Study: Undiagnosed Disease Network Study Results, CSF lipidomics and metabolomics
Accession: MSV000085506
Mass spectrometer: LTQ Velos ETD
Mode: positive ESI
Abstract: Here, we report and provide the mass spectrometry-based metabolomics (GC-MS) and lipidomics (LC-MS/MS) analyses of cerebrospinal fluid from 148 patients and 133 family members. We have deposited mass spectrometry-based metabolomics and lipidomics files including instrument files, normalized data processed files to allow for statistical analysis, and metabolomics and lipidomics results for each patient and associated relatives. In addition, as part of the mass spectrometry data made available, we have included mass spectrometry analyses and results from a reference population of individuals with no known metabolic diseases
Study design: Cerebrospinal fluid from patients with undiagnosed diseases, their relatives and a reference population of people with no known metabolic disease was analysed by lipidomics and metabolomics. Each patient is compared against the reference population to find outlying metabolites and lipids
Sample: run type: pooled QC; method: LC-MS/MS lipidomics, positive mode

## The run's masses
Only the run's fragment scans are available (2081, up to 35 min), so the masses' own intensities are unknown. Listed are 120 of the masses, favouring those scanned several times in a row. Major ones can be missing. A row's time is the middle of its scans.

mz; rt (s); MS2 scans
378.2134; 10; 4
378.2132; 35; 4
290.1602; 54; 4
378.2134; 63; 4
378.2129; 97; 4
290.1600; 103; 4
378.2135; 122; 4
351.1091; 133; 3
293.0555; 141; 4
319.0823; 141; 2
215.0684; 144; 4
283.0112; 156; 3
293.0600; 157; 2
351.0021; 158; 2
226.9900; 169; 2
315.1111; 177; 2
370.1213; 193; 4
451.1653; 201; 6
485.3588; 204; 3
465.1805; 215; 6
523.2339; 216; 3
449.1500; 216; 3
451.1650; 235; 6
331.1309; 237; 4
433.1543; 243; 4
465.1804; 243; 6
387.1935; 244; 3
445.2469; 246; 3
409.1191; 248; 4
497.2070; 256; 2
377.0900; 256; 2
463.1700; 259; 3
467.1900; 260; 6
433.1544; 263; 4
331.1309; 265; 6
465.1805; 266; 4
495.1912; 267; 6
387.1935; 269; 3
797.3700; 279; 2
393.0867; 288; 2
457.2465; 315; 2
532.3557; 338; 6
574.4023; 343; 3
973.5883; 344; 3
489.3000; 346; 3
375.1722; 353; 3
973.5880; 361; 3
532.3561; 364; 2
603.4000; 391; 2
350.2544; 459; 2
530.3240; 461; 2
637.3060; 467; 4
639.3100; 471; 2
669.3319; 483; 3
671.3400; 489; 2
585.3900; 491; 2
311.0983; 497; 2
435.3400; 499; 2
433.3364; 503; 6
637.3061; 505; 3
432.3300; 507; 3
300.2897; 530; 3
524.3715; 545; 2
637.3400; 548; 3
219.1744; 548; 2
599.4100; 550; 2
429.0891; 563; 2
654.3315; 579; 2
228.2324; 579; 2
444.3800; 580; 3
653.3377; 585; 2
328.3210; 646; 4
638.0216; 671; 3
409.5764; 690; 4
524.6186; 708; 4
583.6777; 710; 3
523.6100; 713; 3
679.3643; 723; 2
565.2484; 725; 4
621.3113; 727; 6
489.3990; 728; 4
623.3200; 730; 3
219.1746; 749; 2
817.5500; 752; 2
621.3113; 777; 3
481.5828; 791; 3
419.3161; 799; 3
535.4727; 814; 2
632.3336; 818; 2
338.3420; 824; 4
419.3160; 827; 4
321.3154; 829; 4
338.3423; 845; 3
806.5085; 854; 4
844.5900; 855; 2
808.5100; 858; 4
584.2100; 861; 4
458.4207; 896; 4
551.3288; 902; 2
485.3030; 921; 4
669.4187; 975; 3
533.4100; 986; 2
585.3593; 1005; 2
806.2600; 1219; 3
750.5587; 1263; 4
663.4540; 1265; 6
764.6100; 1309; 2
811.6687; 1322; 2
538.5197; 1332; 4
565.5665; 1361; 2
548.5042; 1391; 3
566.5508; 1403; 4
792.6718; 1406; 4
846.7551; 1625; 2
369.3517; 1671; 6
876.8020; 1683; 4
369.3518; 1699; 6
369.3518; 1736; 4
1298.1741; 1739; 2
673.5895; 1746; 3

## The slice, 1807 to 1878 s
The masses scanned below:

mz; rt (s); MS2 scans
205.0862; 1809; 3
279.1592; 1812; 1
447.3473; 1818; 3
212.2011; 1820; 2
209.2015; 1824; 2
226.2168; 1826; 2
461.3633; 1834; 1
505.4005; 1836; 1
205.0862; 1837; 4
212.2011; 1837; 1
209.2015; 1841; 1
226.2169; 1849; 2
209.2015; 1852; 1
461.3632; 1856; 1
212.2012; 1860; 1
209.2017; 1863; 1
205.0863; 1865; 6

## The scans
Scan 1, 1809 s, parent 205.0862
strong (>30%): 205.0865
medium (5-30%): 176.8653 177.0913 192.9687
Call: Best ion formula, uncertain: C12H13O3+.

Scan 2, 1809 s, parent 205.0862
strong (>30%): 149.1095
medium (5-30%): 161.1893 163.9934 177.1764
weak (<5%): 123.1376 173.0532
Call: Best ion formula, uncertain: C12H13O3+. This scan alone may not settle the call. Some main peaks are unassigned, so the spectrum may be mixed.

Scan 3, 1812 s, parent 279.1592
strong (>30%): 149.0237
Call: C16H23O4+; most likely C16H22O4 as [M+H]+. No structure assigned. Likely class: Benzene and substituted derivatives.
Fragment ions:
149.0237 = C8H5O3+

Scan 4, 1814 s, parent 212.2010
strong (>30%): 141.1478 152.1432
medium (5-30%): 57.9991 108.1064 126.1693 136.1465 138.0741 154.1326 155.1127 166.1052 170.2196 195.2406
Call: C13H26NO+; most likely C13H25NO as [M+H]+. No structure assigned. Some main peaks are unassigned, so the spectrum may be mixed.

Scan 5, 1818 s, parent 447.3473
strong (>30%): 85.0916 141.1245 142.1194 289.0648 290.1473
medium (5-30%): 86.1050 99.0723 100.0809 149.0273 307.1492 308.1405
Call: Best ion formula, uncertain: C28H47O4+. Some main peaks are unassigned, so the spectrum may be mixed.

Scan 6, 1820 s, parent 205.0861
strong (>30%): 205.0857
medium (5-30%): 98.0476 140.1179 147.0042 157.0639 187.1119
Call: Best ion formula, uncertain: C12H13O3+. This scan alone may not settle the call.

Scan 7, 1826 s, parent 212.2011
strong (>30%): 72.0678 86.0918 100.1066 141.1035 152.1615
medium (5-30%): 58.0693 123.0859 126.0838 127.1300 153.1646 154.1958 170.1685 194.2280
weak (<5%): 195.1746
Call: Best ion formula, uncertain: C13H26NO+. Some main peaks are unassigned, so the spectrum may be mixed.

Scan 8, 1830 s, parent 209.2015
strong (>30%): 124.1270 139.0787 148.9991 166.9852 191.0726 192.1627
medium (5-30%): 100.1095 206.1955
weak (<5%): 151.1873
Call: Likely siloxane background ion. This scan alone may not settle the call.

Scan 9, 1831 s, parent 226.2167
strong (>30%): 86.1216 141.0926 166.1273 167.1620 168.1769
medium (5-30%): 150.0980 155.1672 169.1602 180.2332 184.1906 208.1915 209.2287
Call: Best ion formula, uncertain: C14H28NO+. This scan alone may not settle the call. Some main peaks are unassigned, so the spectrum may be mixed.

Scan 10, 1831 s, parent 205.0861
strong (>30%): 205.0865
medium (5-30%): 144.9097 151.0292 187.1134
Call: Best ion formula, uncertain: C12H13O3+.

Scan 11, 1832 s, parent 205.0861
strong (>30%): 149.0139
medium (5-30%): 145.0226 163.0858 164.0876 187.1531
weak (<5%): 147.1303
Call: Best ion formula, uncertain: C12H13O3+. Some main peaks are unassigned, so the spectrum may be mixed.

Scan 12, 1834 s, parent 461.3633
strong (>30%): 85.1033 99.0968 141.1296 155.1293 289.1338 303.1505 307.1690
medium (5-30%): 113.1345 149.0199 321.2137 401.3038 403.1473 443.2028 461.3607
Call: Best ion formula, uncertain: C29H49O4+. Another ion of the same compound would help confirm this. Some main peaks are unassigned, so the spectrum may be mixed.

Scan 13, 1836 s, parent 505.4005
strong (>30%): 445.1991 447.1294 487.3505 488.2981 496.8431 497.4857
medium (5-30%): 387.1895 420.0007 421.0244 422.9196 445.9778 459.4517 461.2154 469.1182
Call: Best ion formula, uncertain: C30H53N2O4+. This scan alone may not settle the call. Some main peaks are unassigned, so the spectrum may be mixed.

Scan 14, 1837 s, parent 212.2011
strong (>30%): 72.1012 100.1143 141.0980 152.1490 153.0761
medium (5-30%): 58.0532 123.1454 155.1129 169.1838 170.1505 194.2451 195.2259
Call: Best ion formula, uncertain: C13H26NO+. Some main peaks are unassigned, so the spectrum may be mixed.

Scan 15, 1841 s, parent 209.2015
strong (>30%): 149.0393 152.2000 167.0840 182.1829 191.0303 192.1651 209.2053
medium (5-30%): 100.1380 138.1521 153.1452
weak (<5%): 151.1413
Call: Likely siloxane background ion. This scan alone may not settle the call.

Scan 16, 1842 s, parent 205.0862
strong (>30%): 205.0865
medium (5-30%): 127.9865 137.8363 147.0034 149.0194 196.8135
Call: Best ion formula, uncertain: C12H13O3+.

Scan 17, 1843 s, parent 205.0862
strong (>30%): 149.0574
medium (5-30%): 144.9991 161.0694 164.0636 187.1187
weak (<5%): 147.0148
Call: Best ion formula, uncertain: C12H13O3+. This scan alone may not settle the call. Some main peaks are unassigned, so the spectrum may be mixed.

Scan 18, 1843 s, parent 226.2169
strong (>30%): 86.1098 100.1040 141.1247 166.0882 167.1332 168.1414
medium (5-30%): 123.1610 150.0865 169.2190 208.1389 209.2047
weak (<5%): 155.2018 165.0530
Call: Best ion formula, uncertain: C14H28NO+. This scan alone may not settle the call. Some main peaks are unassigned, so the spectrum may be mixed.

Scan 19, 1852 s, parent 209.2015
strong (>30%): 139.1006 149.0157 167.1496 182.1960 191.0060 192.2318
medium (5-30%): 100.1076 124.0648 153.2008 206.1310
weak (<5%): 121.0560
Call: Likely siloxane background ion. This scan alone may not settle the call.

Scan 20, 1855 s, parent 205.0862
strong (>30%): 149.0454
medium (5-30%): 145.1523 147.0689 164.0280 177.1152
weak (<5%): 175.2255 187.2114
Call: Best ion formula, uncertain: C12H13O3+. This scan alone may not settle the call. Some main peaks are unassigned, so the spectrum may be mixed.

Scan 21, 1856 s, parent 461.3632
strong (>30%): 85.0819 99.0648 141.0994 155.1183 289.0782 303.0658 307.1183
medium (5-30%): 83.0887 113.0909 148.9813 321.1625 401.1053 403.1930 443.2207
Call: Best ion formula, uncertain: C29H49O4+. Another ion of the same compound would help confirm this. Some main peaks are unassigned, so the spectrum may be mixed.

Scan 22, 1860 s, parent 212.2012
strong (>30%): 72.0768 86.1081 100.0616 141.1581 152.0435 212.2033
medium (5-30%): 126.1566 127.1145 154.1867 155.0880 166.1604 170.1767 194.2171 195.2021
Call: Best ion formula, uncertain: C13H26NO+. This scan alone may not settle the call. Some main peaks are unassigned, so the spectrum may be mixed.

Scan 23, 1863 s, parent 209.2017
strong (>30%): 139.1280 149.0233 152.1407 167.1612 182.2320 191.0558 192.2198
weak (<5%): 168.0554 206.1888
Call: Likely siloxane background ion. This scan alone may not settle the call.

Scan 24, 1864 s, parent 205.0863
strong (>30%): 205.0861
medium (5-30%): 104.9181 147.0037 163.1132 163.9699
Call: Ion formula C12H13O3+; adduct and structure open. This scan alone may not settle the call.

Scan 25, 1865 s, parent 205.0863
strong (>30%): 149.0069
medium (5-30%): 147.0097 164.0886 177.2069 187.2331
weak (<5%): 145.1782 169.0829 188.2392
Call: Ion formula C12H13O3+; adduct and structure open. This scan alone may not settle the call. Some main peaks are unassigned, so the spectrum may be mixed.

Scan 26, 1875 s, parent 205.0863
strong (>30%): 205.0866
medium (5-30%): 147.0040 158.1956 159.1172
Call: Best ion formula, uncertain: C12H13O3+. This scan alone may not settle the call.

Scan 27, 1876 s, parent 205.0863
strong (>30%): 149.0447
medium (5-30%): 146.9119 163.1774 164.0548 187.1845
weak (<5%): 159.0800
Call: Best ion formula, uncertain: C12H13O3+. This scan alone may not settle the call. Some main peaks are unassigned, so the spectrum may be mixed.

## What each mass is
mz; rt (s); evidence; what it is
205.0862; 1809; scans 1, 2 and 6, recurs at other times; tentatively C12H13O3+ (perhaps background, or a peak's tail)
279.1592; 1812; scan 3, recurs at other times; probably C16H22O4 [M+H]+ (perhaps background, or a peak's tail)
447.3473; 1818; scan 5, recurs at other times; tentatively C28H47O4+ (the spectrum may be mixed) (perhaps background, or a peak's tail)
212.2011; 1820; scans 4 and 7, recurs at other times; probably C13H25NO [M+H]+ (the spectrum may be mixed) (perhaps background, or a peak's tail)
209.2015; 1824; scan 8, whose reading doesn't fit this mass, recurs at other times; unknown (perhaps background, or a peak's tail)
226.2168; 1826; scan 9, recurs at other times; tentatively C14H28NO+ (the spectrum may be mixed) (perhaps background, or a peak's tail)
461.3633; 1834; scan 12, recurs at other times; tentatively C29H49O4+ (the spectrum may be mixed) (perhaps background, or a peak's tail)
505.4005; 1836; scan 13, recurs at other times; tentatively C30H53N2O4+ (the spectrum may be mixed) (perhaps background, or a peak's tail)
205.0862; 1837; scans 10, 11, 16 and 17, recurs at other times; tentatively C12H13O3+ (perhaps background, or a peak's tail)
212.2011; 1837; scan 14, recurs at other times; tentatively C13H26NO+ (the spectrum may be mixed) (perhaps background, or a peak's tail)
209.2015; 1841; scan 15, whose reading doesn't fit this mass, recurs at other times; unknown (perhaps background, or a peak's tail)
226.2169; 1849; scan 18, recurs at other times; tentatively C14H28NO+ (the spectrum may be mixed) (perhaps background, or a peak's tail)
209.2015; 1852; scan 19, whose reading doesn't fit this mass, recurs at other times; unknown (perhaps background, or a peak's tail)
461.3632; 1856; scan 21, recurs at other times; tentatively C29H49O4+ (the spectrum may be mixed) (perhaps background, or a peak's tail)
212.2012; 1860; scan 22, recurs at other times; tentatively C13H26NO+ (the spectrum may be mixed) (perhaps background, or a peak's tail)
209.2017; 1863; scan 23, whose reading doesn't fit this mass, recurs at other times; unknown (perhaps background, or a peak's tail)
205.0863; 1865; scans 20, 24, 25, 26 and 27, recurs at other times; tentatively C12H13O3+ (the spectrum may be mixed) (perhaps background, or a peak's tail)